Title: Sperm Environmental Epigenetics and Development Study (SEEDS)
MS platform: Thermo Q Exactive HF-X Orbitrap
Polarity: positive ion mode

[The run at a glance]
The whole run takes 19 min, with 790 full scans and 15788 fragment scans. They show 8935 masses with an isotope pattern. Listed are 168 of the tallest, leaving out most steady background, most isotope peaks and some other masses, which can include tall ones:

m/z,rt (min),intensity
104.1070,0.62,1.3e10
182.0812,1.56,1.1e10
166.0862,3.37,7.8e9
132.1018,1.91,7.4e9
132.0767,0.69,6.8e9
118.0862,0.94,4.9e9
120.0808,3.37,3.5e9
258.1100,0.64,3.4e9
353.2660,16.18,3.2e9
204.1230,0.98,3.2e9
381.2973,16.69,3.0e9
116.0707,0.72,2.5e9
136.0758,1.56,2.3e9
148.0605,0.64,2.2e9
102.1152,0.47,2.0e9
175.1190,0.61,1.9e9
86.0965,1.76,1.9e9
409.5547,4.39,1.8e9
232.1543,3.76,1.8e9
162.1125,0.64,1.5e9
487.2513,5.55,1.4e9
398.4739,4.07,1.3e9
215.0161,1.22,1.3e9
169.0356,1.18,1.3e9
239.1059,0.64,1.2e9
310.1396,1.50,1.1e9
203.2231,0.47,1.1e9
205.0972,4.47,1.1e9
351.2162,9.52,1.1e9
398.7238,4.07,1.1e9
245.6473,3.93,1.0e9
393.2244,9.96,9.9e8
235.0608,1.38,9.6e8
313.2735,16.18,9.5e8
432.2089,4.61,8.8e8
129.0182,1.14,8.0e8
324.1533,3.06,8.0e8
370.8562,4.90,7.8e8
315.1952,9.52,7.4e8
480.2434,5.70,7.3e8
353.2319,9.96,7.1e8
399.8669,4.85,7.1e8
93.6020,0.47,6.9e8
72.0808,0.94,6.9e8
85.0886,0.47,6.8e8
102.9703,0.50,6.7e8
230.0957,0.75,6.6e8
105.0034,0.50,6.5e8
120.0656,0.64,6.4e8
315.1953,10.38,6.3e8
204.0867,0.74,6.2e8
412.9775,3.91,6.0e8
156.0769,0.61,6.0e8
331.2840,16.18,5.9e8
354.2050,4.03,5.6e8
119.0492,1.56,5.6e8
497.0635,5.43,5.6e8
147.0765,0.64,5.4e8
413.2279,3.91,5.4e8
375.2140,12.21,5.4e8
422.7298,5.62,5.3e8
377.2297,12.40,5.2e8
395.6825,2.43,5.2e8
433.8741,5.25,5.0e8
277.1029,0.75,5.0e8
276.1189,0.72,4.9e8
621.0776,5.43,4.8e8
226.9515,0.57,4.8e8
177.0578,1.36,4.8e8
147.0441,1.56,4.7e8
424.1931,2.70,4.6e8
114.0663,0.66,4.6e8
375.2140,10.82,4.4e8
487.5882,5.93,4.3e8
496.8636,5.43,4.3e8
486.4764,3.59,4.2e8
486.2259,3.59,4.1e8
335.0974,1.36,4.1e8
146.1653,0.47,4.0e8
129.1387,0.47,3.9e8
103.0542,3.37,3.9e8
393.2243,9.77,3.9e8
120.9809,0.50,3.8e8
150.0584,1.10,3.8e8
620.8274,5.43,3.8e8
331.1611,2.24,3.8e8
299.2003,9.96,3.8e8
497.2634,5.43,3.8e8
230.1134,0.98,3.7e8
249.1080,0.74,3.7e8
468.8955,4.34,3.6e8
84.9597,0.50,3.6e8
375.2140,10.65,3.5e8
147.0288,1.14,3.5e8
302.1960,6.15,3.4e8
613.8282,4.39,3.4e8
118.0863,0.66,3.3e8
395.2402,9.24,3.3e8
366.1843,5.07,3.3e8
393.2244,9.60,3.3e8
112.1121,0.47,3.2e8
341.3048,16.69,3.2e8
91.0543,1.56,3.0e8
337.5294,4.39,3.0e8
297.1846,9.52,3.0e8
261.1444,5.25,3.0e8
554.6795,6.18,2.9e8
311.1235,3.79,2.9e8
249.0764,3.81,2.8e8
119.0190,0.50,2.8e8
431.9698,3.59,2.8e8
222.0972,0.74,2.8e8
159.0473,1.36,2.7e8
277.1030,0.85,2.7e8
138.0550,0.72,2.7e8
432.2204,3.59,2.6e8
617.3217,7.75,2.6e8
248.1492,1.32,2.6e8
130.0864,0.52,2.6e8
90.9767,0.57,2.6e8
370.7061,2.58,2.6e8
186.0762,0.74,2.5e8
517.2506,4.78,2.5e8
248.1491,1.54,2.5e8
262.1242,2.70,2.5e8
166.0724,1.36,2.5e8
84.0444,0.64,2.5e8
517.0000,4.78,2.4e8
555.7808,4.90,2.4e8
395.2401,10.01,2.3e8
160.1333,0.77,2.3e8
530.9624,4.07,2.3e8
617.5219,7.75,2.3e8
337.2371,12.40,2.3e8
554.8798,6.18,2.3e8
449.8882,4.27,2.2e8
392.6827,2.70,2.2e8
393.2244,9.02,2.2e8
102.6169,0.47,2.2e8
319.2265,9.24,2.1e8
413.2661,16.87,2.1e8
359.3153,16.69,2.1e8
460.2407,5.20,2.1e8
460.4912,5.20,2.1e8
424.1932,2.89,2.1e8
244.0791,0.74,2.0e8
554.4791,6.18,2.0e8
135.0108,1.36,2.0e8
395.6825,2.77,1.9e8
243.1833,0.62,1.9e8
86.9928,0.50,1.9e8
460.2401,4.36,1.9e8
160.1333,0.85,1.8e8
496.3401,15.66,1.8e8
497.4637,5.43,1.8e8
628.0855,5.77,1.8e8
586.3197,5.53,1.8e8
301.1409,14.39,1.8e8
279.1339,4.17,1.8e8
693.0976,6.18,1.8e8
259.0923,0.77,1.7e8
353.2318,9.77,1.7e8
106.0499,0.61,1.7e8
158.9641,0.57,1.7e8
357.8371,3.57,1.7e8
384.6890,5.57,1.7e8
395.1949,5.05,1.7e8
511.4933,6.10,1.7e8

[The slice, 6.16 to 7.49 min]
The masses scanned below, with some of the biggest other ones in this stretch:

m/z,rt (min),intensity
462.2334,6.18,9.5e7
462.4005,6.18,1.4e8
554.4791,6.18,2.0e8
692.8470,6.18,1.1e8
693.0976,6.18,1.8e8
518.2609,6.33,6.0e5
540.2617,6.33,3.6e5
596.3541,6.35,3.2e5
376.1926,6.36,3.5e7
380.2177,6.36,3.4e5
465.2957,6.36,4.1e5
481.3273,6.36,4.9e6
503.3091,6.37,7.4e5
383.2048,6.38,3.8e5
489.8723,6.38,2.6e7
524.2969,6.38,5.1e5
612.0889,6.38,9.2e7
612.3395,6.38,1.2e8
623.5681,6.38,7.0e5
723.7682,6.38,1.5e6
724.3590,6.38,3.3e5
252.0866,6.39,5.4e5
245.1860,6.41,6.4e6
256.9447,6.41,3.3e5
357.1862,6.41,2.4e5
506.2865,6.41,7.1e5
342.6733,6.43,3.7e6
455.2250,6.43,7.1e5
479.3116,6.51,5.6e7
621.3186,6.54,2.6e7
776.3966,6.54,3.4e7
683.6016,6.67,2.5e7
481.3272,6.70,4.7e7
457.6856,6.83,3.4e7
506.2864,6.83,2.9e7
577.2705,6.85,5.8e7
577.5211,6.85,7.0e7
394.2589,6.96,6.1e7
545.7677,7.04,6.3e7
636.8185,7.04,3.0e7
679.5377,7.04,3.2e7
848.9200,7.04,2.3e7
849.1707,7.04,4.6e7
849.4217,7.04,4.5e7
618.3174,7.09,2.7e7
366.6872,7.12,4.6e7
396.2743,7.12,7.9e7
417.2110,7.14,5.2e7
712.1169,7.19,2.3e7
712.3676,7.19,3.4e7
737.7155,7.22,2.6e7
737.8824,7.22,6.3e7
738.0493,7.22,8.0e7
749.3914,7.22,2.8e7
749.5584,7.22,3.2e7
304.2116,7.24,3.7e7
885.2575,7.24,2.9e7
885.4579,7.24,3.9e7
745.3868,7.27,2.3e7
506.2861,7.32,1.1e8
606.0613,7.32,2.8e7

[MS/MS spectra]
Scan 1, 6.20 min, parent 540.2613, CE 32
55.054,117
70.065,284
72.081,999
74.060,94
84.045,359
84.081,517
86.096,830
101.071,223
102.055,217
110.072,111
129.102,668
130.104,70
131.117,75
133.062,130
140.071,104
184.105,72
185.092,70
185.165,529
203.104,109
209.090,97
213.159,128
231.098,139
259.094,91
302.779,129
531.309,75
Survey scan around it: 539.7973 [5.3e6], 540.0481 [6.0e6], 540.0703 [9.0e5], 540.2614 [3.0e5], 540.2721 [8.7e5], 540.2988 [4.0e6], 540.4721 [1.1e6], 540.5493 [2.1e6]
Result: Low-mass fragments fit 140.071 C7H10NO2+, 129.102 C6H13N2O+, 110.072 C5H8N3+, 102.055 C4H8NO2+, 101.071 C4H9N2O+, 86.096 C5H12N+, 84.081 C5H10N+, 84.045 C4H6NO+, 74.060 C3H8NO+, 72.081 C4H10N+, 70.065 C4H8N+, 55.054 C4H7+. Often a marker: 86.096 (leucine or isoleucine immonium), 84.081 (lysine or pipecolate immonium), 84.045 (glutamate or glutamine fragment); isomers are possible. Formula: undetermined. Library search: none. The spectrum may be mixed.

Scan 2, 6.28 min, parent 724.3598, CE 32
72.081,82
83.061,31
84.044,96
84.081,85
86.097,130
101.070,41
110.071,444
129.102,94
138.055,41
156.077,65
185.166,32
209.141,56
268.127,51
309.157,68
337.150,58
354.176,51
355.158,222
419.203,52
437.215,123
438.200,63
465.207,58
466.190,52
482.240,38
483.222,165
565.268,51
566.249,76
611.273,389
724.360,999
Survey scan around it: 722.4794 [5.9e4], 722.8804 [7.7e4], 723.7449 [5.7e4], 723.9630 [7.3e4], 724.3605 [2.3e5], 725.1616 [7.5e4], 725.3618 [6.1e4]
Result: Likely formula C29H51N9O11 ([M+Na]+, ion C29H51N9NaO11+). (p = 0.80).
Peak formulas, by exact mass:
  72.081 C4H10N+
  83.061 C4H7N2+
  84.044 C4H6NO+
  84.081 C5H10N+
  86.097 C5H12N+
  101.070 C4H9N2O+
  110.071 C5H8N3+
  129.102 C6H13N2O+
  138.055 C7H8NO2+
  156.077 C6H10N3O2+
  209.141 C10H17N4O+
  438.200 C22H29N3NaO5+
  724.360 precursor

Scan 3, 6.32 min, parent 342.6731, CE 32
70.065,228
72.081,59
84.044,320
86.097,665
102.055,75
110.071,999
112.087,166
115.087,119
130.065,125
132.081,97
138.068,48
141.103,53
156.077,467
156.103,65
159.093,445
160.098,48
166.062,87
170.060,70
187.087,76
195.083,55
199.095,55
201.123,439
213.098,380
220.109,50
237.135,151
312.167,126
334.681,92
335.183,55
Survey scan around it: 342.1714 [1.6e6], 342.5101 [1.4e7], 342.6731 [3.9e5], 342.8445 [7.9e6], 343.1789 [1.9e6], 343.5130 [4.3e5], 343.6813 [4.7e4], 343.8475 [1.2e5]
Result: Low-mass fragments fit 132.081 C9H10N+, 130.065 C9H8N+, 112.087 C5H10N3+, 110.071 C5H8N3+, 102.055 C4H8NO2+, 86.097 C5H12N+, 84.044 C4H6NO+, 72.081 C4H10N+, 70.065 C4H8N+. Often a marker: 110.071 (histidine immonium), 86.097 (leucine or isoleucine immonium), 84.044 (glutamate or glutamine fragment); isomers are possible. Formula: undetermined. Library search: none. The spectrum may be mixed.

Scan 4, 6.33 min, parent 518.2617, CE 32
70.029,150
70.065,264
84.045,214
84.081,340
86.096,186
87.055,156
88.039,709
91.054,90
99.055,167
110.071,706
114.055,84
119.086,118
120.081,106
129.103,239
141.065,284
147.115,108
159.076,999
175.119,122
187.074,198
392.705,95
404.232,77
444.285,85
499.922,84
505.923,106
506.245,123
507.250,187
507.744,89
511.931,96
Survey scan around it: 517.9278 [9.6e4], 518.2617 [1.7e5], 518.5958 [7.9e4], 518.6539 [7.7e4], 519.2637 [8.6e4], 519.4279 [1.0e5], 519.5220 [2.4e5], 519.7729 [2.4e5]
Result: Low-mass fragments fit 159.076 C6H11N2O3+, 120.081 C8H10N+, 119.086 C9H11+, 114.055 C5H8NO2+, 110.071 C5H8N3+, 99.055 C4H7N2O+, 91.054 C7H7+, 88.039 C3H6NO2+, 87.055 C3H7N2O+, 86.096 C5H12N+, 84.081 C5H10N+, 84.045 C4H6NO+, 70.065 C4H8N+, 70.029 C3H4NO+. Often a marker: 110.071 (histidine immonium), 86.096 (leucine or isoleucine immonium), 84.081 (lysine or pipecolate immonium); isomers are possible. Formula: undetermined. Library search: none. The spectrum may be mixed.

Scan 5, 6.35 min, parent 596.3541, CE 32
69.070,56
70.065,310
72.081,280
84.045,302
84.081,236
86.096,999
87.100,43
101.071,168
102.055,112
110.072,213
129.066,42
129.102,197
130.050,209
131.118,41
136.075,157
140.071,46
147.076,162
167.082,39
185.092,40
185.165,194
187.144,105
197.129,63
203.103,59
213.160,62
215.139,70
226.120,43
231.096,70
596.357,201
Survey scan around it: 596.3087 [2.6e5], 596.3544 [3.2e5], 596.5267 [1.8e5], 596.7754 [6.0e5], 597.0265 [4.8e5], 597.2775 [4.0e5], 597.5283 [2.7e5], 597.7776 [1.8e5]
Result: Candidate ion formulas, none certain: C30H50N3O9+ 0.86. The first would be C30H49N3O9 as [M+H]+. If C30H50N3O9+: assigned product ions: 215.139 C10H19N2O3+, 213.160 C11H21N2O2+, 203.103 C8H15N2O4+, 197.129 C10H17N2O2+, 187.144 C9H19N2O2+, 185.165 C10H21N2O+, 185.092 C8H13N2O3+, 147.076 C5H11N2O3+, 140.071 C7H10NO2+, 136.075 C8H10NO+, 131.118 C6H15N2O+, 130.050 C5H8NO3+, 129.102 C6H13N2O+, 129.066 C5H9N2O2+, 110.072 C5H8N3+, 102.055 C4H8NO2+, 101.071 C4H9N2O+, 86.096 C5H12N+, 84.081 C5H10N+, 84.045 C4H6NO+, 72.081 C4H10N+, 70.065 C4H8N+, 69.070 C5H9+. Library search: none. The spectrum may be mixed.

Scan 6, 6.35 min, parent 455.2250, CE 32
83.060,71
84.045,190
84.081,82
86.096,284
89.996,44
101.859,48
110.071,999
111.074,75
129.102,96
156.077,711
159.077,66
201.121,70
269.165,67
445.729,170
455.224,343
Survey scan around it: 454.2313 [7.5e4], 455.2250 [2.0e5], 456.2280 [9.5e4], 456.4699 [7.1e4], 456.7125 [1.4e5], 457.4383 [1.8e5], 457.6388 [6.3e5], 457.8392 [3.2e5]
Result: Likely formula C19H30N6O7 ([M+H]+, ion C19H31N6O7+). (p = 0.94). Class: Polypeptides.
Peak formulas, by exact mass:
  83.060 C4H7N2+
  84.045 C4H6NO+
  84.081 C5H10N+
  86.096 C5H12N+
  110.071 C5H8N3+
  129.102 C6H13N2O+
  156.077 C6H10N3O2+
  159.077 C6H11N2O3+
  269.165 C17H21N2O+
  455.224 precursor
Possible structures for C19H30N6O7 [M+H]+ (probability):
  CCC(C)C(NC(=O)CNC(=O)C(N)CCC(=O)O)C(=O)NC(Cc1cnc[nH]1)C(=O)O (in silico) 12%
  CC(C)CC(NC(=O)CNC(=O)C(N)CCC(=O)O)C(=O)NC(Cc1cnc[nH]1)C(=O)O (in silico) 4%
  none of these 84%

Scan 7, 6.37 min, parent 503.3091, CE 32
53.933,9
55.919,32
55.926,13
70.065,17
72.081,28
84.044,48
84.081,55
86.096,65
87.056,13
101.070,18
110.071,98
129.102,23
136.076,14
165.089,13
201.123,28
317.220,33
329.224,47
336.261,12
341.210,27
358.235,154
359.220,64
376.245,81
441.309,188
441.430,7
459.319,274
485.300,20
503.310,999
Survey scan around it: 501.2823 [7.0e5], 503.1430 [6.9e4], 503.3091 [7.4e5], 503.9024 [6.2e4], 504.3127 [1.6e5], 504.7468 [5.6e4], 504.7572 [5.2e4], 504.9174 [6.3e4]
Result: Best ion formula, uncertain: C26H44N2NaO6+. This ion alone may not settle the call. (p = 0.79).
Peak formulas, by exact mass:
  70.065 C4H8N+
  72.081 C4H10N+
  84.044 C4H6NO+
  84.081 C5H10N+
  86.096 C5H12N+
  87.056 C3H7N2O+
  129.102 C6H13N2O+
  136.076 C8H10NO+
  165.089 C8H14NaO2+
  201.123 C9H17N2O3+
  317.220 C17H30N2NaO2+
  341.210 C20H30NaO3+
  358.235 C20H33NNaO3+
  359.220 C20H32NaO4+
  376.245 C20H35NNaO4+
  441.309 C25H42N2NaO3+ (loss of CH2O3)
  459.319 C25H44N2NaO4+ (loss of CO2)
  485.300 C26H42N2NaO5+ (loss of H2O)
  503.310 precursor

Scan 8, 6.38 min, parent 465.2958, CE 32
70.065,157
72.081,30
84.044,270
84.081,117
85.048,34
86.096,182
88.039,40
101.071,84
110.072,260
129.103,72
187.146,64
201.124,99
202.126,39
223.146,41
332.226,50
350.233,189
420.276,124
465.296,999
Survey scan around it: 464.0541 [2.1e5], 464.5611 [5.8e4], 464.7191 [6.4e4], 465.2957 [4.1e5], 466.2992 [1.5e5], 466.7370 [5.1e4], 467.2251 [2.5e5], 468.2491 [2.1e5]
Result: Mass differences fit CH3NO to 420.276. Low-mass fragments fit 129.103 C6H13N2O+, 110.072 C5H8N3+, 101.071 C4H9N2O+, 88.039 C3H6NO2+, 86.096 C5H12N+, 84.081 C5H10N+, 84.044 C4H6NO+, 72.081 C4H10N+, 70.065 C4H8N+. Often a marker: 110.072 (histidine immonium), 86.096 (leucine or isoleucine immonium), 84.081 (lysine or pipecolate immonium); isomers are possible. Formula: undetermined. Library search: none.

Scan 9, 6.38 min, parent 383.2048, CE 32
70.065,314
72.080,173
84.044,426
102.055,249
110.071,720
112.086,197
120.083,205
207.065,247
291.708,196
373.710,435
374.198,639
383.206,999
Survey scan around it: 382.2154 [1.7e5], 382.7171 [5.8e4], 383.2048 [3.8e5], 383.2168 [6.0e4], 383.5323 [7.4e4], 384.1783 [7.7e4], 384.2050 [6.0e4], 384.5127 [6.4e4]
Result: Low-mass fragments fit 110.071 C5H8N3+, 102.055 C4H8NO2+, 84.044 C4H6NO+, 70.065 C4H8N+. Often a marker: 110.071 (histidine immonium), 84.044 (glutamate or glutamine fragment), 70.065 (proline immonium); isomers are possible. Formula: undetermined. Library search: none.

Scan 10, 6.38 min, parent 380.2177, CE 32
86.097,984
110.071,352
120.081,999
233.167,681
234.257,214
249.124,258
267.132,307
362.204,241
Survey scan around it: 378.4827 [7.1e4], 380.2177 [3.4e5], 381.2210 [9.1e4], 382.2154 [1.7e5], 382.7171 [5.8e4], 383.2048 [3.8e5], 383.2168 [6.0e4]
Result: Low-mass fragments fit 120.081 C8H10N+, 110.071 C5H8N3+, 86.097 C5H12N+. Often a marker: 120.081 (phenylalanine immonium), 110.071 (histidine immonium), 86.097 (leucine or isoleucine immonium); isomers are possible. Formula: undetermined. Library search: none.

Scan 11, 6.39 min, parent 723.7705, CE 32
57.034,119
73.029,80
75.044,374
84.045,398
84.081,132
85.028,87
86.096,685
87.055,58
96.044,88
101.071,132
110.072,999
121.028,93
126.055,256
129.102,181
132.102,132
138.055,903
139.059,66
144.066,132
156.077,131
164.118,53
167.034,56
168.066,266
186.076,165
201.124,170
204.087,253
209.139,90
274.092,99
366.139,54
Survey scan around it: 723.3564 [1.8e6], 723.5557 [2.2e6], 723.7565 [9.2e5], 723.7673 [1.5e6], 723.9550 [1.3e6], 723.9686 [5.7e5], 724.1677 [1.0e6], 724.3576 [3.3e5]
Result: Low-mass fragments fit 168.066 C8H10NO3+, 164.118 C9H14N3+, 156.077 C6H10N3O2+, 144.066 C6H10NO3+, 138.055 C7H8NO2+, 132.102 C6H14NO2+, 129.102 C6H13N2O+, 126.055 C6H8NO2+, 110.072 C5H8N3+, 101.071 C4H9N2O+, 96.044 C5H6NO+, 87.055 C3H7N2O+, 86.096 C5H12N+, 85.028 C4H5O2+, 84.081 C5H10N+, 84.045 C4H6NO+, 75.044 C3H7O2+, 73.029 C3H5O2+, 57.034 C3H5O+. Often a marker: 110.072 (histidine immonium), 86.096 (leucine or isoleucine immonium), 84.045 (glutamate or glutamine fragment); isomers are possible. Formula: undetermined. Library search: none. The spectrum may be mixed.

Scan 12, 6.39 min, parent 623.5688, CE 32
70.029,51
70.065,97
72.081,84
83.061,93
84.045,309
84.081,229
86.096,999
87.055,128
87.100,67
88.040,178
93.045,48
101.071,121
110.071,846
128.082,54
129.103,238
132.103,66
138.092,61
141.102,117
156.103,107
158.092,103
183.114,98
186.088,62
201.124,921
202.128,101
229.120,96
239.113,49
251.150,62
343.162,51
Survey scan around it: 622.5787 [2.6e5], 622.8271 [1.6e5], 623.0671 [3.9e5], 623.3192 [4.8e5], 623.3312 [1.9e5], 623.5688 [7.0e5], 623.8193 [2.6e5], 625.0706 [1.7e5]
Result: Low-mass fragments fit 158.092 C6H12N3O2+, 141.102 C7H13N2O+, 129.103 C6H13N2O+, 128.082 C5H10N3O+, 110.071 C5H8N3+, 101.071 C4H9N2O+, 88.040 C3H6NO2+, 87.055 C3H7N2O+, 86.096 C5H12N+, 84.081 C5H10N+, 84.045 C4H6NO+, 83.061 C4H7N2+, 72.081 C4H10N+, 70.065 C4H8N+, 70.029 C3H4NO+. Often a marker: 110.071 (histidine immonium), 86.096 (leucine or isoleucine immonium), 84.081 (lysine or pipecolate immonium); isomers are possible. Formula: undetermined. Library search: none. The spectrum may be mixed.

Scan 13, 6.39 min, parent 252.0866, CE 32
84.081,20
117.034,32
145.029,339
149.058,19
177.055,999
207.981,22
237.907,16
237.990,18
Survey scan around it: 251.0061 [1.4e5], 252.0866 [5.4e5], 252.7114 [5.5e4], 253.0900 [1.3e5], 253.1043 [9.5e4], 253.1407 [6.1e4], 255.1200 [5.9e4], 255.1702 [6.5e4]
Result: The ion is C12H14NO5+. (p = 0.99).
Peak formulas, by exact mass:
  145.029 C9H5O2+
  177.055 C10H9O3+ (loss of C2H5NO2)

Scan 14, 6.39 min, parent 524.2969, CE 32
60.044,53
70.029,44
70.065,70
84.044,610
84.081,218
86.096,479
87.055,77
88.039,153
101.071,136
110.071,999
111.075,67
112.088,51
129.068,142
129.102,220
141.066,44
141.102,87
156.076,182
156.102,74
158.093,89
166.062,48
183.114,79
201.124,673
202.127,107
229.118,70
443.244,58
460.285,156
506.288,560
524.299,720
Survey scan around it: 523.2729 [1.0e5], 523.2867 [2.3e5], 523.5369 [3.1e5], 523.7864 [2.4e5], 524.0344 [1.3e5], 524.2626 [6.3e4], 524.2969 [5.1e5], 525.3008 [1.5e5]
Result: Best ion formula, uncertain: C26H42N3O8+. This ion alone may not settle the call. (p = 0.68).
Peak formulas, by exact mass:
  60.044 C2H6NO+
  70.029 C3H4NO+
  70.065 C4H8N+
  84.044 C4H6NO+
  84.081 C5H10N+
  86.096 C5H12N+
  87.055 C3H7N2O+
  88.039 C3H6NO2+
  101.071 C4H9N2O+
  110.071 C5H8N3+
  112.088 C5H10N3+
  129.102 C6H13N2O+
  141.066 C6H9N2O2+
  141.102 C7H13N2O+
  156.076 C6H10N3O2+
  156.102 C8H14NO2+
  158.093 C6H12N3O2+
  166.062 C7H8N3O2+
  183.114 C9H15N2O2+
  201.124 C9H17N2O3+
  229.118 C10H17N2O4+
  506.288 C26H40N3O7+ (loss of H2O)
  524.299 precursor

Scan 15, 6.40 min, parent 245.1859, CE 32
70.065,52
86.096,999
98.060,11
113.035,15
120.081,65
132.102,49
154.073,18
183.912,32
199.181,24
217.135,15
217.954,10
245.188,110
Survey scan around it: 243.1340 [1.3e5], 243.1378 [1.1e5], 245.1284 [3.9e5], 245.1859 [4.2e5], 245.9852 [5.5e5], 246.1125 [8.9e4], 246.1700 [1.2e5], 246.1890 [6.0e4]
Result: Likely formula C12H24N2O3 ([M+H]+, ion C12H25N2O3+). (p = 0.98). Class: Carboxylic acids and derivatives.
Peak formulas, by exact mass:
  70.065 C4H8N+
  86.096 C5H12N+
  120.081 C8H10N+
  132.102 C6H14NO2+
  245.188 precursor
Possible structures for C12H24N2O3 [M+H]+ (probability):
  Isoleucylisoleucine, CCC(C)C(N)C(=O)NC(C(=O)O)C(C)CC 6%
  Leucylleucine, CC(C)CC(N)C(=O)NC(CC(C)C)C(=O)O 5%
  H-Leu-Ile-OH, CCC(C)C(NC(=O)C(N)CC(C)C)C(=O)O 5%
  H-Ile-Leu-OH, CCC(C)C(N)C(=O)NC(CC(C)C)C(=O)O 4%
  none of these 80%

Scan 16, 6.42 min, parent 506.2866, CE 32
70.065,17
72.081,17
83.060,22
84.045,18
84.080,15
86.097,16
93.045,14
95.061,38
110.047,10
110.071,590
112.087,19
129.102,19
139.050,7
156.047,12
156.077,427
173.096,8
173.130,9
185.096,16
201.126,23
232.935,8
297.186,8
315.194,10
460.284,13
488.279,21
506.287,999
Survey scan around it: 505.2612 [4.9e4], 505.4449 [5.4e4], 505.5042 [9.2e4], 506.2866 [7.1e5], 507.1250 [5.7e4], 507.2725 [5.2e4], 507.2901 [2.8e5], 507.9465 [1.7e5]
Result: Likely formula C26H39N3O7 ([M+H]+, ion C26H40N3O7+). (p = 0.84).
Peak formulas, by exact mass:
  95.061 C5H7N2+
  110.071 C5H8N3+
  156.077 C6H10N3O2+
  506.287 precursor

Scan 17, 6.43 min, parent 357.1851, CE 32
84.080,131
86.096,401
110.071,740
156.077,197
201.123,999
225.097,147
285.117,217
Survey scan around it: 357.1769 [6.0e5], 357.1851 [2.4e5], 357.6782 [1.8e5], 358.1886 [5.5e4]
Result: Low-mass fragments fit 156.077 C6H10N3O2+, 110.071 C5H8N3+, 86.096 C5H12N+, 84.080 C5H10N+. Often a marker: 110.071 (histidine immonium), 86.096 (leucine or isoleucine immonium); isomers are possible. Formula: undetermined. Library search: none. The spectrum may be mixed.

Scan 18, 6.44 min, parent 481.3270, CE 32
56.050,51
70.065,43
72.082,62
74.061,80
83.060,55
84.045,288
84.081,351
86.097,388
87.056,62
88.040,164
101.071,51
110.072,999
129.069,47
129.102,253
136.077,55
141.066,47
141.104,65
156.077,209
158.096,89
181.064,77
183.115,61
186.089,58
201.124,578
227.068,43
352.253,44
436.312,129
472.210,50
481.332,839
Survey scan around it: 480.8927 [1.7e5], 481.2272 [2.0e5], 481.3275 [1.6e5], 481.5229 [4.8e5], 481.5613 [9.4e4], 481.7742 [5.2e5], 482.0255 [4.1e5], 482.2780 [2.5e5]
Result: Low-mass fragments fit 156.077 C6H10N3O2+, 129.102 C6H13N2O+, 110.072 C5H8N3+, 101.071 C4H9N2O+, 88.040 C3H6NO2+, 87.056 C3H7N2O+, 86.097 C5H12N+, 84.081 C5H10N+, 84.045 C4H6NO+, 83.060 C4H7N2+, 74.061 C3H8NO+, 56.050 C3H6N+. Often a marker: 110.072 (histidine immonium), 86.097 (leucine or isoleucine immonium), 84.081 (lysine or pipecolate immonium); isomers are possible. Formula: undetermined. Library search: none. The spectrum may be mixed.

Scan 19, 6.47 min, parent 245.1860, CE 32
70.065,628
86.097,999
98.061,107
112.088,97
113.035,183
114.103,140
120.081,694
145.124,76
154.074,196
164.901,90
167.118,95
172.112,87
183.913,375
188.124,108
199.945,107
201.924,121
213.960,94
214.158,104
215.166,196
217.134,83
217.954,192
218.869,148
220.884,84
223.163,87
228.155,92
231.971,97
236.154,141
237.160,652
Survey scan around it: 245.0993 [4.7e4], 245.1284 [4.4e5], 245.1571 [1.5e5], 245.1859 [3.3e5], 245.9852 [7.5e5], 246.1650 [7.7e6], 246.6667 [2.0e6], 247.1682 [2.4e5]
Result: Best ion formula, uncertain: C12H25N2O3+. (p = 0.82) Class: Carboxylic acids and derivatives. The spectrum may be mixed.
Peak formulas, by exact mass:
  70.065 C4H8N+
  86.097 C5H12N+
  98.061 C5H8NO+
  113.035 C4H5N2O2+
  120.081 C8H10N+
  167.118 C9H15N2O+

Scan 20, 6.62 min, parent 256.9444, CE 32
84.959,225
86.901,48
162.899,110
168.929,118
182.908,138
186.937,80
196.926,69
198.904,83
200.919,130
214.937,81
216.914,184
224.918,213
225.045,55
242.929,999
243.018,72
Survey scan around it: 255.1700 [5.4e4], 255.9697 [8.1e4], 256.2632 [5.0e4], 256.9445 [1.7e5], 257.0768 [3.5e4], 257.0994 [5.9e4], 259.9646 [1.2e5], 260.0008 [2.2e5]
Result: Reads as inorganic or metal-containing ion. (p = 0.80)

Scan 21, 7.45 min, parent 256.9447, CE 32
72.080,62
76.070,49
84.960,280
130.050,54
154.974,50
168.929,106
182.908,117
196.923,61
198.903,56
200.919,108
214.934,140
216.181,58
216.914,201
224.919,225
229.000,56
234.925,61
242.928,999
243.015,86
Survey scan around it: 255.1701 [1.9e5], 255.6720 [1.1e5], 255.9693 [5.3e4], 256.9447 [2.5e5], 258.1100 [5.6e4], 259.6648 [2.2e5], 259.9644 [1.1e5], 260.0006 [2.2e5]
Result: Reads as inorganic or metal-containing ion. (p = 0.80)

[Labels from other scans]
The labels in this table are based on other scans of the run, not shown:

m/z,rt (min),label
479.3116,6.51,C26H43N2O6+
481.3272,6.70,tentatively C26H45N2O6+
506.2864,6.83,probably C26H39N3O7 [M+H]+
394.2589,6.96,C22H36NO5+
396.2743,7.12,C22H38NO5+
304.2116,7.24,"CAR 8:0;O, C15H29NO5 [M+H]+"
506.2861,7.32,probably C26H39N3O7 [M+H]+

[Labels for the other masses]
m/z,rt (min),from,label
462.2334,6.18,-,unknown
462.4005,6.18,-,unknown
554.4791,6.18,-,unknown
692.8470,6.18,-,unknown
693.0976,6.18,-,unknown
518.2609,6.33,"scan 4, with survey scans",probably an isotope peak of 517.9267
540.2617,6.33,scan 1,unknown
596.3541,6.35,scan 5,unknown
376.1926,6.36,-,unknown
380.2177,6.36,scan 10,unknown
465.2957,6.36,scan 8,unknown
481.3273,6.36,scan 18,unknown
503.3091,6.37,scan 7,tentatively C26H44N2NaO6+
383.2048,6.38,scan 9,unknown
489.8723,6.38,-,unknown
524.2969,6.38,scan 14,tentatively C26H42N3O8+
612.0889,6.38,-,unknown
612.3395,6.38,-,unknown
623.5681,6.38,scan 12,unknown
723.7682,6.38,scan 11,unknown
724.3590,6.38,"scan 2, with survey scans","probably an isotope peak of 723.3564, and not the ion that its scan alone suggests"
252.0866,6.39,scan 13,C12H14NO5+
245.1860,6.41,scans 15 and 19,probably C12H24N2O3 [M+H]+
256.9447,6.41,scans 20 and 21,probably an inorganic or metal-containing ion
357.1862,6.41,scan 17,unknown
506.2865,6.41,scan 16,probably C26H39N3O7 [M+H]+
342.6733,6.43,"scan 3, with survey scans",probably an isotope peak of 342.1715
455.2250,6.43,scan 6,probably C19H30N6O7 [M+H]+
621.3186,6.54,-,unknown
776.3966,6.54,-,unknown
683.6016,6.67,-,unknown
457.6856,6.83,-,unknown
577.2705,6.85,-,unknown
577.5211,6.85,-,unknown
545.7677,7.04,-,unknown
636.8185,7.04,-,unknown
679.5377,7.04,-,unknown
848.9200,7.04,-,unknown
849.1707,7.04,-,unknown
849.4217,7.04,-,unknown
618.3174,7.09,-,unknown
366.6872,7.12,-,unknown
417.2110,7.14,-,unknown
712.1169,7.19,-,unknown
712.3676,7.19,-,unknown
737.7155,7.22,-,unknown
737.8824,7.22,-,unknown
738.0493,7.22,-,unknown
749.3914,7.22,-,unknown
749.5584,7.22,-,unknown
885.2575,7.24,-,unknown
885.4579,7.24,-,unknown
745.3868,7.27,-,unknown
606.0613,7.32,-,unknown